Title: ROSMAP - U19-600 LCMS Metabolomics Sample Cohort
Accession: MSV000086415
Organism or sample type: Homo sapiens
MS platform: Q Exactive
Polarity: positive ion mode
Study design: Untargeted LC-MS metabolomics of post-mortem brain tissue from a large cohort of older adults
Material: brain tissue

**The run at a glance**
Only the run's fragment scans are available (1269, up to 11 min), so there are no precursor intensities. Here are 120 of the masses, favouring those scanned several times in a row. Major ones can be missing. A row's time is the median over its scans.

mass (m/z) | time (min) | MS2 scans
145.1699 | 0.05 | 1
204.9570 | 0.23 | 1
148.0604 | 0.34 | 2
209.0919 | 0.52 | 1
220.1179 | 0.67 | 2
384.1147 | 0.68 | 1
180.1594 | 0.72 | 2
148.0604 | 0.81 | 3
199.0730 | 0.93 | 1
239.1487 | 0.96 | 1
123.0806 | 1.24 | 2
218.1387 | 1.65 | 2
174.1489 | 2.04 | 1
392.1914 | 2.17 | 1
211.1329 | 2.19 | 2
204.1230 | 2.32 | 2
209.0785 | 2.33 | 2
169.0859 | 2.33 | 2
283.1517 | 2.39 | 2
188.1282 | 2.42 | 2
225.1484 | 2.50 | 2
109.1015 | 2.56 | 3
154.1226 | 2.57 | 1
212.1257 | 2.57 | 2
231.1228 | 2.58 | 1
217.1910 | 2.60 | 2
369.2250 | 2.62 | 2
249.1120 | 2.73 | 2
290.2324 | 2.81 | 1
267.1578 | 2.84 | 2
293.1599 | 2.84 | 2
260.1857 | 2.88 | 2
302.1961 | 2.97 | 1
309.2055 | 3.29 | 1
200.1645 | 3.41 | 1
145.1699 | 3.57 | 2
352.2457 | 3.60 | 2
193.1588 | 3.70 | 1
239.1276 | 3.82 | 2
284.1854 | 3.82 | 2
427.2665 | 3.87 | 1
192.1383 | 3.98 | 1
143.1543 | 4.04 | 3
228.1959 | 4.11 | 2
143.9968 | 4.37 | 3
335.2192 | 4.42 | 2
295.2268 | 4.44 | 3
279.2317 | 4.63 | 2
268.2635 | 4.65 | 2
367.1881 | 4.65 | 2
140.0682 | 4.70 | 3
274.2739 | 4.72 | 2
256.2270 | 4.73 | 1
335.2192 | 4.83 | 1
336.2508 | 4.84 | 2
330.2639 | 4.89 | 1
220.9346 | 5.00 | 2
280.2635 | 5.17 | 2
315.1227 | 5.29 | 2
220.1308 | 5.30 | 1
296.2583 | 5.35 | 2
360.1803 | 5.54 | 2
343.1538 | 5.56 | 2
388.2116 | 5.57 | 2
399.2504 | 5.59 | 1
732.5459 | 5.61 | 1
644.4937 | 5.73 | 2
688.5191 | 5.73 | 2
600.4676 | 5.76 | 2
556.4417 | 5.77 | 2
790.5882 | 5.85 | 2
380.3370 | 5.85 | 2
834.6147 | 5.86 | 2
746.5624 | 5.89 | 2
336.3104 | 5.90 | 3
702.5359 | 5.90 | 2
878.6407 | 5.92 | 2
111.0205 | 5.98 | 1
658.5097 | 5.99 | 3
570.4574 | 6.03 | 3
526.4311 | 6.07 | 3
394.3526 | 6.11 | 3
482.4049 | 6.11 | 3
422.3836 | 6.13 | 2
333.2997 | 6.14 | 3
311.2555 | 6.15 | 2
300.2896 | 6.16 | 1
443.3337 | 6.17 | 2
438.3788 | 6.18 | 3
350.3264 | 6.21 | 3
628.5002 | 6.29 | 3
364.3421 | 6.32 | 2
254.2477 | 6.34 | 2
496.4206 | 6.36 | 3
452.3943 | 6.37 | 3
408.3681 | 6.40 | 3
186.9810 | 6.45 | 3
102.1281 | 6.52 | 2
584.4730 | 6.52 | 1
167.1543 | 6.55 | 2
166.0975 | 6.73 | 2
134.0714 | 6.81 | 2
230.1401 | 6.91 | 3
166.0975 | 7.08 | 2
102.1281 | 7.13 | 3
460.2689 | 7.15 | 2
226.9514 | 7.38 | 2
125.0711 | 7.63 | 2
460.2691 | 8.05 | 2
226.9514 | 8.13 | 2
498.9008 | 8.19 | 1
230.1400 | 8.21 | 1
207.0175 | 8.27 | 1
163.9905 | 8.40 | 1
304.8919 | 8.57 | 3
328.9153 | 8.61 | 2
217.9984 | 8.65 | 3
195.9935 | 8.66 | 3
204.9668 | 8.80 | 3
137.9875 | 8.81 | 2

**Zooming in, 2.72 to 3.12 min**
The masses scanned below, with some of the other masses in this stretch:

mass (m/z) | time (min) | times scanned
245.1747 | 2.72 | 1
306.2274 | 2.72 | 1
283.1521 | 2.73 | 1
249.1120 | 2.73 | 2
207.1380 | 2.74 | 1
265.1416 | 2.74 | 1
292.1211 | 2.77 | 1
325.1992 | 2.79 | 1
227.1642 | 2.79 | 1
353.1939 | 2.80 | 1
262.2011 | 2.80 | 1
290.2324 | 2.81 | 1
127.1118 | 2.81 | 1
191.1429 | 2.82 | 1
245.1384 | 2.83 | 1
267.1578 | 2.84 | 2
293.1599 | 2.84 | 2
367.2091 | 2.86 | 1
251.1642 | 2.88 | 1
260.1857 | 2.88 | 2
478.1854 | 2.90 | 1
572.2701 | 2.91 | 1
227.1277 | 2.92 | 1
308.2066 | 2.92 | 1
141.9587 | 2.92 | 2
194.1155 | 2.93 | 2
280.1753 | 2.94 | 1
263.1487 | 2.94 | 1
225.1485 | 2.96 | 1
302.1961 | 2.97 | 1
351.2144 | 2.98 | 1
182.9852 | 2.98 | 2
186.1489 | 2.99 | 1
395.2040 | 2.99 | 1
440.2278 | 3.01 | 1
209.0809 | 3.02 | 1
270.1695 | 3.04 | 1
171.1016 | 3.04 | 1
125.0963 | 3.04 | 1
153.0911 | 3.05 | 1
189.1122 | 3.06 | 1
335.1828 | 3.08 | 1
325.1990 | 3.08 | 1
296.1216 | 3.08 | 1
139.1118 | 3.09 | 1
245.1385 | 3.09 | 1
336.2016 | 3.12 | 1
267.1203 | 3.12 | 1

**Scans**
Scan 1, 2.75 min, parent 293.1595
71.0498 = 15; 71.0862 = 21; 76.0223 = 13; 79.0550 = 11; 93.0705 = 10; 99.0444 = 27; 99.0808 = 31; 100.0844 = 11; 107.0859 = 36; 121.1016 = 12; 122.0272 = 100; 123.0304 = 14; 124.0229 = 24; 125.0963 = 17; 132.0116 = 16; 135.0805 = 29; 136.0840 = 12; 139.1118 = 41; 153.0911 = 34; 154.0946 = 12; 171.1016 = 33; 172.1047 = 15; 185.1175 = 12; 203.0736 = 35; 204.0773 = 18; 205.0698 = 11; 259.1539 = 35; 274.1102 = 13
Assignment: Composition C13H25O7+; not identified further. A better scan would help confirm this.

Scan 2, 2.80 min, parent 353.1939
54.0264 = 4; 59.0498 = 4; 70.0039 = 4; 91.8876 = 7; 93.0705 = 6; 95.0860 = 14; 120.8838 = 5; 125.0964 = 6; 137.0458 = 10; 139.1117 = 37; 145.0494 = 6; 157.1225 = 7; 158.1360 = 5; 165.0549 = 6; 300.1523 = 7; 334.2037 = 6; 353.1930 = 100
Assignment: Ion formula probably C17H30NaO6+. A better scan would help confirm this.

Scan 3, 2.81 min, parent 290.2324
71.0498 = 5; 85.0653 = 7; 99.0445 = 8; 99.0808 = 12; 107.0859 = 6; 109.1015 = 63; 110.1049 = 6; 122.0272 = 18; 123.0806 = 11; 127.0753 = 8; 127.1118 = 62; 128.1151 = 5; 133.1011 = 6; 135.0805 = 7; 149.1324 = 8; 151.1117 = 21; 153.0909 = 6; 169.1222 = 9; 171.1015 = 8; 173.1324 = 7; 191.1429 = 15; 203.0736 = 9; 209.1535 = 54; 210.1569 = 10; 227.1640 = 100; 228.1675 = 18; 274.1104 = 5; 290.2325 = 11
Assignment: Fragment formulas: 227.1640 C13H23O3+, 127.1118 C8H15O+, 109.1015 C8H13+. C15H32NO4+; most likely C15H28O4 as [M+NH4]+. No structure assigned.

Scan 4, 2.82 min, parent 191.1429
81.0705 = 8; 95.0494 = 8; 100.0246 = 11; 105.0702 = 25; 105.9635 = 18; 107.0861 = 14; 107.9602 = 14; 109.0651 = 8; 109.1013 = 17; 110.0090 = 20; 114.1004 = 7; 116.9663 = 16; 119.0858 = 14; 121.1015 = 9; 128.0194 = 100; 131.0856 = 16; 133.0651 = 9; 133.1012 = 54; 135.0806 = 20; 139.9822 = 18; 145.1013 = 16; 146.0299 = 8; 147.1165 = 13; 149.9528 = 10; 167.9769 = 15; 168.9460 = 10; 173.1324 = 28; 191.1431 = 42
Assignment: Fragments: 173.1324 C13H17+, 135.0806 C9H11O+, 133.1012 C10H13+, 131.0856 C10H11+, 109.1013 C8H13+, 105.0702 C8H9+. Composition C13H19O+; not identified further.

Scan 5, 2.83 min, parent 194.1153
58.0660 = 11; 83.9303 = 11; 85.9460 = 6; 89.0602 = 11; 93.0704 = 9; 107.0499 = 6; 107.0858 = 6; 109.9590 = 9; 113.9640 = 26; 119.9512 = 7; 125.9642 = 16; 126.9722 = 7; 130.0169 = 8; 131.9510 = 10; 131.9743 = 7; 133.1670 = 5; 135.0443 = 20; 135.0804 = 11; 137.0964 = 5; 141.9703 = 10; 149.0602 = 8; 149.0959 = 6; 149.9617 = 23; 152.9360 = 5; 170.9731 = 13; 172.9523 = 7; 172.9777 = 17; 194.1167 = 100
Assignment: Likely inorganic or metal-containing ion. A better scan would help confirm this.

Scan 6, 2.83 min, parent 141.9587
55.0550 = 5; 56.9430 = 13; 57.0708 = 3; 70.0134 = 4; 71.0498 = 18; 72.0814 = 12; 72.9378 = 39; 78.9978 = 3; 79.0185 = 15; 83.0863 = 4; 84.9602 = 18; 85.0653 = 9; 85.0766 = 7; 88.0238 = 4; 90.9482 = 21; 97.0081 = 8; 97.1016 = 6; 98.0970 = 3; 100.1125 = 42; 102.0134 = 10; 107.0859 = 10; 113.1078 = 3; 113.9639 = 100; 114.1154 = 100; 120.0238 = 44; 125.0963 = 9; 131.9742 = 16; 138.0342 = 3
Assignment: Likely inorganic or metal-containing ion.

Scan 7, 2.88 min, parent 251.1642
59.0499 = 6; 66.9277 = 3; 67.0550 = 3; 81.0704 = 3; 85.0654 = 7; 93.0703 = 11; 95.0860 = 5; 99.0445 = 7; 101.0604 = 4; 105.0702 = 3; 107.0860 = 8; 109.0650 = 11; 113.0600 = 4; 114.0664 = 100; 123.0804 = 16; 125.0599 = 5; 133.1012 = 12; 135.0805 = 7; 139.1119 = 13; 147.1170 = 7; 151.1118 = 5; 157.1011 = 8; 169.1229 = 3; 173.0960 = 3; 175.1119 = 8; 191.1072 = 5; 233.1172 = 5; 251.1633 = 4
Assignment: Fragment formulas: 139.1119 C9H15O+, 133.1012 C10H13+, 123.0804 C8H11O+, 109.0650 C7H9O+. Composition C15H23O3+; not identified further.

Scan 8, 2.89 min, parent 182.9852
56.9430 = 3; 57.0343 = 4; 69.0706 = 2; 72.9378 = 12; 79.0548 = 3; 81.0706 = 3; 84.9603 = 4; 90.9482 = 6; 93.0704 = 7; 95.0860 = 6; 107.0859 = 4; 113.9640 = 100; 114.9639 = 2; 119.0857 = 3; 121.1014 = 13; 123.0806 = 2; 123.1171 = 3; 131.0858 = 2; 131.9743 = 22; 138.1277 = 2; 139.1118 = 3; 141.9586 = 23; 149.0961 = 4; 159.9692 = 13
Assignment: Likely inorganic or metal-containing ion.

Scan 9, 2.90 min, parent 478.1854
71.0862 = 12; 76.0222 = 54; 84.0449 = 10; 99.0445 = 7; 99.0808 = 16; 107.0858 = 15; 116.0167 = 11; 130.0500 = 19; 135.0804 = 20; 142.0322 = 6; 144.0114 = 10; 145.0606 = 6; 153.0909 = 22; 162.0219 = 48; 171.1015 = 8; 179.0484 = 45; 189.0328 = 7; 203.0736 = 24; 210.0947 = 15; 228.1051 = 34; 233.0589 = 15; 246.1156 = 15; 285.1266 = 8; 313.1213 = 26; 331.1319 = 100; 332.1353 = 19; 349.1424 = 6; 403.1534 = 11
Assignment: Fragment formulas: 162.0219 C5H8NO3S+, 76.0222 C2H6NS+. C19H32N3O9S+; most likely C19H31N3O9S as [M+H]+. No structure assigned. Likely class: Carboxylic acids and derivatives.
Structure candidates for C19H31N3O9S [M+H]+, most likely first: 5% CCCCCC(=O)C(CC(=O)O)SCC(NC(=O)CCC(N)C(=O)O)C(=O)NCC(=O)O (in silico) | 4% NC(CCC(=O)NC(CSC1CC(=O)OC1CCCCCO)C(=O)NCC(=O)O)C(=O)O (in silico) | 3% CCCCCC(=O)CC(SCC(NC(=O)CCC(N)C(=O)O)C(=O)NCC(=O)O)C(=O)O (in silico) | 88% none of these

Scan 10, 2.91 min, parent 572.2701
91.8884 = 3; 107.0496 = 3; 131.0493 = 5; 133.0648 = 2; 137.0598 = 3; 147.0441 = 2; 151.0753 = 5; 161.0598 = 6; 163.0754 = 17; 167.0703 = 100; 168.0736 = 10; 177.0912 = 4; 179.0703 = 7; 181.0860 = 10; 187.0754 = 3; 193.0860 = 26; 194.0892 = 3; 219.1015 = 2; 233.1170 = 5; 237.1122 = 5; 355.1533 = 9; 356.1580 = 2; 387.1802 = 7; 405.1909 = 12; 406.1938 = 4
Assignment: Fragments: 405.1909 C22H29O7+, 193.0860 C11H13O3+, 181.0860 C10H13O3+, 179.0703 C10H11O3+, 167.0703 C9H11O3+, 163.0754 C10H11O2+. Tentatively Ssioriside, COc1cc(CC(CO)C(COC2OCC(O)C(O)C2O)Cc2cc(OC)c(O)c(OC)c2)cc(OC)c1O or a related isomer (C27H38O12, [M+NH4]+). Likely class: Lignan glycosides.

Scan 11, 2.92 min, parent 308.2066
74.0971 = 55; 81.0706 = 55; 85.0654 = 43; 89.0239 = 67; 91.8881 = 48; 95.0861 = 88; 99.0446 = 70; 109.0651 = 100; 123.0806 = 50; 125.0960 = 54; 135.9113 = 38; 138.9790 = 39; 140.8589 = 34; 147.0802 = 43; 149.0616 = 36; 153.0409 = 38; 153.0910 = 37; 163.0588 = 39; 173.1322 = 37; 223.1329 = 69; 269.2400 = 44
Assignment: Fragment formulas: 109.0651 C7H9O+, 99.0446 C5H7O2+, 95.0861 C7H11+. Ion formula probably C14H30NO6+.

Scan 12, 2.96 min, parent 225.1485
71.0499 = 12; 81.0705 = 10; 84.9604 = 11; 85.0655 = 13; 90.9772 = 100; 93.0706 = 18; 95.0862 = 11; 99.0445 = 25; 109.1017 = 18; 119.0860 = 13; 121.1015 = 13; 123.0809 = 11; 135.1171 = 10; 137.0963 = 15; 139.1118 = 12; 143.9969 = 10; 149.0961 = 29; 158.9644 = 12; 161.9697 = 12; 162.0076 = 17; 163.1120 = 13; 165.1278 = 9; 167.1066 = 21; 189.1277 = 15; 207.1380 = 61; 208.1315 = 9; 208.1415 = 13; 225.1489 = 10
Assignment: Fragments: 207.1380 C13H19O2+, 149.0961 C10H13O+, 99.0445 C5H7O2+. C13H21O3+; most likely C13H20O3 as [M+H]+. No structure assigned.

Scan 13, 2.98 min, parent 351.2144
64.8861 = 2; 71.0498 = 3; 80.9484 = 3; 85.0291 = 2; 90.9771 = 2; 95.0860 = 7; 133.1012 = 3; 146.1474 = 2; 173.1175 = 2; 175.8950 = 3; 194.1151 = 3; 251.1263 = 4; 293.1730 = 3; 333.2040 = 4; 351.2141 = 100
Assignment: Ion formula probably C18H32NaO5+. Possibly formed in the source.

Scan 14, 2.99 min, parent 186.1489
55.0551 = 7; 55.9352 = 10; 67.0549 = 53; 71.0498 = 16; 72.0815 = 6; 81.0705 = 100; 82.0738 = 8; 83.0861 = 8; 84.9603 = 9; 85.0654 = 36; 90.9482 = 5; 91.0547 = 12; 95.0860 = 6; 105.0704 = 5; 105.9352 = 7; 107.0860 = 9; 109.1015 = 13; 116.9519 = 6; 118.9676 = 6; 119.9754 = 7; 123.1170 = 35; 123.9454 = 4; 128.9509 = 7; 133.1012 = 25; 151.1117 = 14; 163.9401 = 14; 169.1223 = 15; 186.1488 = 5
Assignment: Assigned product ions: 133.1012 C10H13+, 123.1170 C9H15+, 85.0654 C5H9O+, 81.0705 C6H9+, 71.0498 C4H7O+, 67.0549 C5H7+. C10H20NO2+; most likely C10H16O2 as [M+NH4]+. No structure assigned.

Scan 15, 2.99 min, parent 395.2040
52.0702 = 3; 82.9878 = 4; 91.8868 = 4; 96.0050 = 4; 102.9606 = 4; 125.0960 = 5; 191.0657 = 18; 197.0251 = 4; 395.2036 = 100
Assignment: Composition C19H32NaO7+; not identified further. Another ion of the same compound would help confirm this.

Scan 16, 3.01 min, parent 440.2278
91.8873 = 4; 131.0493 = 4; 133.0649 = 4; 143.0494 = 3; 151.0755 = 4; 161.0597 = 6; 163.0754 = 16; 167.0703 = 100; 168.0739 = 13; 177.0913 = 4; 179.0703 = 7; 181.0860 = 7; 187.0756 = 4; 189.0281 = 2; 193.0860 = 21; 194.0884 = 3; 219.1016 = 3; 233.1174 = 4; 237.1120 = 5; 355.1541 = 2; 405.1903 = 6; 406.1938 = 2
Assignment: Peaks explained: 193.0860 C11H13O3+, 167.0703 C9H11O3+, 163.0754 C10H11O2+. [M+NH4]+ of C22H30O8; best candidate, uncertain: 5,5'-Dimethoxysecoisolariciresinol, COc1cc(CC(CO)C(CO)Cc2cc(OC)c(O)c(OC)c2)cc(OC)c1O. Likely class: Dibenzylbutane lignans.
Structure candidates for C22H30O8 [M+NH4]+, most likely first: 52% 5,5'-Dimethoxysecoisolariciresinol, COc1cc(CC(CO)C(CO)Cc2cc(OC)c(O)c(OC)c2)cc(OC)c1O | 48% none of these

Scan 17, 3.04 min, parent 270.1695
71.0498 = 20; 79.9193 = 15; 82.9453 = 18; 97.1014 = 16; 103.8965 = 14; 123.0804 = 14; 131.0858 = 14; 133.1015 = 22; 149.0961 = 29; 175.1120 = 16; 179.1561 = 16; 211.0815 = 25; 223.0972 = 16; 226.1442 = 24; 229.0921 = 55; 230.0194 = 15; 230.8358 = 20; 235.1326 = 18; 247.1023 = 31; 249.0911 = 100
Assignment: Precursor loses H2O + NH3 to 235.1326. Small ions: 149.0961 C10H13O+, 133.1015 C10H13+, 123.0804 C8H11O+, 97.1014 C7H13+.

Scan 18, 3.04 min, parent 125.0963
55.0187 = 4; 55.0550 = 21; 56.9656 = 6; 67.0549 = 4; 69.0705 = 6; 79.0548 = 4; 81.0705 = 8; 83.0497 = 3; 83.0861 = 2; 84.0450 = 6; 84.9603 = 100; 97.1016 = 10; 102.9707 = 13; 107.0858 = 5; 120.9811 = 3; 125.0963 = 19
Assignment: Fragment formulas: 107.0858 C8H11+, 97.1016 C7H13+, 81.0705 C6H9+, 69.0705 C5H9+, 55.0550 C4H7+. C8H13O+; most likely C8H12O as [M+H]+. No structure assigned. Much of the strong signal is not assigned to this ion.

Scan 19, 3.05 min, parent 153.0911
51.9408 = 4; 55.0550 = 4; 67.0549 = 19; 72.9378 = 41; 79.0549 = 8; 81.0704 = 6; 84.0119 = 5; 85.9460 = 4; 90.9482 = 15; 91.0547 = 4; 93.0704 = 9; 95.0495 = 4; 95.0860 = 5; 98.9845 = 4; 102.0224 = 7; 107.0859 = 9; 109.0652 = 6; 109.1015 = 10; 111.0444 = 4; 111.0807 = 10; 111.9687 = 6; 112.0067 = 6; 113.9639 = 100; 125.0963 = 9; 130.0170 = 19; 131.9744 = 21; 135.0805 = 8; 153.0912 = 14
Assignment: Assigned ions: 109.1015 C8H13+, 67.0549 C5H7+. C9H13O2+; most likely C9H12O2 as [M+H]+. No structure assigned. Much of the strong signal is not assigned to this ion.

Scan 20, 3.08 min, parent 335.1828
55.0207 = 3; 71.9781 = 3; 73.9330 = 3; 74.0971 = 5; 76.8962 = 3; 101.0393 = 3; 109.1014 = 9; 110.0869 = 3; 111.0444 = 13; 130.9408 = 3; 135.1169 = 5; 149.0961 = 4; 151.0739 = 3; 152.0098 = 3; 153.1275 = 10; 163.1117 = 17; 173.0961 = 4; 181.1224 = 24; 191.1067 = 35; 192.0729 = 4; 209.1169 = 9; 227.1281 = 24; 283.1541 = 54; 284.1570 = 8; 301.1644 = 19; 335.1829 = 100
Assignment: C17H28NaO5+; most likely C17H28O5 as [M+Na]+. No structure assigned. A better scan would help confirm this.
Structure candidates for C17H28O5 [M+Na]+, most likely first: 24% Arteether, CCOC1OC2OC3(C)CCC4C(C)CCC(C1C)C24OO3 | 76% none of these

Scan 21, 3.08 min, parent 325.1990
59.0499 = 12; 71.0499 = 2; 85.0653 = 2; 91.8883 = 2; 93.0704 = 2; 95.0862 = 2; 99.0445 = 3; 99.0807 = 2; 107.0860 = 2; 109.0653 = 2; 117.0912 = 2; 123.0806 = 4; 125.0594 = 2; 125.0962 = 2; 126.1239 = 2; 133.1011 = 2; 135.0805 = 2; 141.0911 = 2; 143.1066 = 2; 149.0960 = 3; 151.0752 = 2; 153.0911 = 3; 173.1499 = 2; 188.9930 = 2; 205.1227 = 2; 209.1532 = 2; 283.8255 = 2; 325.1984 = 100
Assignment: Ion formula probably C16H30NaO5+. Another ion of the same compound would help confirm this.

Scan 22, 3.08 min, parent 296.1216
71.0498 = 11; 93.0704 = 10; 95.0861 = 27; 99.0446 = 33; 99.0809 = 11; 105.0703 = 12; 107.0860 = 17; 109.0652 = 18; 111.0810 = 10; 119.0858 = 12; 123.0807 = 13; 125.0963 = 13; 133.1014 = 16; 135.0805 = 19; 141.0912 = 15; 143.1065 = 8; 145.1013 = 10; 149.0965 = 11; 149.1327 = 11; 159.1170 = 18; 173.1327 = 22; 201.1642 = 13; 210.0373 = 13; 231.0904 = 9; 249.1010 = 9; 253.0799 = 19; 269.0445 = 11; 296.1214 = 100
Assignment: Assigned ions: 253.0799 C15H13N2S+, 159.1170 C12H15+, 95.0861 C7H11+. Composition C17H18N3S+; not identified further.

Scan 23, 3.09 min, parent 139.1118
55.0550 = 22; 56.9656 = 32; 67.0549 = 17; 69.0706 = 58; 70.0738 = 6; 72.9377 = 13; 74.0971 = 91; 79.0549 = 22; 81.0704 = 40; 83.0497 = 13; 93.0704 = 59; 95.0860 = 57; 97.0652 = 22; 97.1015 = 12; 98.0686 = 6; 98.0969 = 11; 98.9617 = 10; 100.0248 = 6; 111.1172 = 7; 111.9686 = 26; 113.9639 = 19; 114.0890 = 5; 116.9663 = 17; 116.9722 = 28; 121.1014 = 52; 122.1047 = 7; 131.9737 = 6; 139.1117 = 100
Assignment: Composition C9H15O+; not identified further.
Structure candidates, most likely first: 5% Trans,cis-2,6-Nonadienal, CCC=CCCC=CC=O as [M+H]+ | 5% 4-Hydroxynonenal, CCCCCC(O)C=CC=O as [M+H-H2O]+ | 3% 2-prop-2-enylcyclohexan-1-one, C=CCC1CCCCC1=O as [M+H]+ | 87% none of these

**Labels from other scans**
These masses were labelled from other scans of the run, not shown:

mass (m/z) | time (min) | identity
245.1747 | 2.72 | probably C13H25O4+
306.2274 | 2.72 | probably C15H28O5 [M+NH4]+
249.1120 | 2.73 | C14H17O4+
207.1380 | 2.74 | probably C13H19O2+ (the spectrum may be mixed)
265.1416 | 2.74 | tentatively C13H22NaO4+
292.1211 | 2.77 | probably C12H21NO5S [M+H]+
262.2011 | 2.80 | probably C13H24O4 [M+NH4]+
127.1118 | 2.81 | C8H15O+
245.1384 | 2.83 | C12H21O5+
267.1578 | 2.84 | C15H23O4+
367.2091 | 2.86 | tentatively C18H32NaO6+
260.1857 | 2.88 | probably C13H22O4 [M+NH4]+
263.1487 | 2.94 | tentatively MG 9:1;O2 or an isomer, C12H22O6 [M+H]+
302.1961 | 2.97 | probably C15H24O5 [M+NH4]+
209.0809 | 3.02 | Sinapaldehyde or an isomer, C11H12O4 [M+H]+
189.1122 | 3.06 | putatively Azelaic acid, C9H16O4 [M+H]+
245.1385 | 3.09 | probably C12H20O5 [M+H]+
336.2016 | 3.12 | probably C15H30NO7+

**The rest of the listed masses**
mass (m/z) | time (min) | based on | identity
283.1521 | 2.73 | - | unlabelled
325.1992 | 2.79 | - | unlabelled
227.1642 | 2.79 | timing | probably [M+H-H2O]+ of the molecule that gives 262.2011 (C13H24O4)
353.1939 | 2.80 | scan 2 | tentatively C17H30NaO6+
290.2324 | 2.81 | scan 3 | probably C15H28O4 [M+NH4]+
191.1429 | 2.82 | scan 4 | probably C13H19O+
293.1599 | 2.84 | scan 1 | probably C13H25O7+
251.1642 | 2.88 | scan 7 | probably C15H23O3+
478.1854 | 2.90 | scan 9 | probably C19H31N3O9S [M+H]+
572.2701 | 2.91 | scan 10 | tentatively Ssioriside or an isomer, C27H38O12 [M+NH4]+
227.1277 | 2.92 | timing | probably [M+H-2H2O]+ of the molecule that gives 263.1487 (tentatively MG 9:1;O2 or an isomer)
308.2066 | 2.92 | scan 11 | tentatively C14H30NO6+
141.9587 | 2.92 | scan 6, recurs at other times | probably an inorganic or metal-containing ion (perhaps background, or a peak's tail)
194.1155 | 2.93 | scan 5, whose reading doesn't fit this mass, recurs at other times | unlabelled (perhaps background, or a peak's tail)
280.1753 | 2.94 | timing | probably [M+NH4]+ of the molecule that gives 263.1487 (tentatively MG 9:1;O2 or an isomer)
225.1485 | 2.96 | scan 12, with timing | probably [M+H-H2O]+ of the molecule that gives 260.1857 (C13H22O4)
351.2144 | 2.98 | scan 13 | tentatively C18H32NaO5+
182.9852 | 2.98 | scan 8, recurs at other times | probably an inorganic or metal-containing ion (perhaps background, or a peak's tail)
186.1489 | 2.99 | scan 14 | probably C10H16O2 [M+NH4]+
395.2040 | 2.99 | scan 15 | probably C19H32NaO7+
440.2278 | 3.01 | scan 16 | tentatively 5,5'-Dimethoxysecoisolariciresinol, C22H30O8 [M+NH4]+
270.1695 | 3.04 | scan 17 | unlabelled
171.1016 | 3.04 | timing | probably [M+H-H2O]+ of the molecule that gives 189.1122 (putatively Azelaic acid)
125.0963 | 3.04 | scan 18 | probably C8H12O [M+H]+ (the spectrum may be mixed)
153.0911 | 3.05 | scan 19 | probably C9H12O2 [M+H]+ (the spectrum may be mixed)
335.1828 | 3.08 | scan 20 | probably C17H28O5 [M+Na]+
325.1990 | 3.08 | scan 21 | tentatively C16H30NaO5+
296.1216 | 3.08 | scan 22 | probably C17H18N3S+
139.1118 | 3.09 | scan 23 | C9H15O+
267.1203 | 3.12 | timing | probably [M+Na]+ of the molecule that gives 245.1385 (C12H20O5)

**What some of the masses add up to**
- At 2.80 min, 2 masses probably come from one molecule, C13H24O4: 262.2011 [M+NH4]+ and 227.1642 [M+H-H2O]+.
- At 2.88 min, 2 masses probably come from one molecule, C13H22O4: 260.1857 [M+NH4]+ and 225.1485 [M+H-H2O]+.
- At 2.94 min, 3 masses probably come from one molecule, tentatively MG 9:1;O2 or an isomer (C12H22O6): 263.1487 [M+H]+, 280.1753 [M+NH4]+ and 227.1277 [M+H-2H2O]+.
- At 3.06 min, 2 masses probably come from one molecule, putatively Azelaic acid (C9H16O4): 189.1122 [M+H]+ and 171.1016 [M+H-H2O]+.
- At 3.09 min, 2 masses probably come from one molecule, C12H20O5: 245.1385 [M+H]+ and 267.1203 [M+Na]+.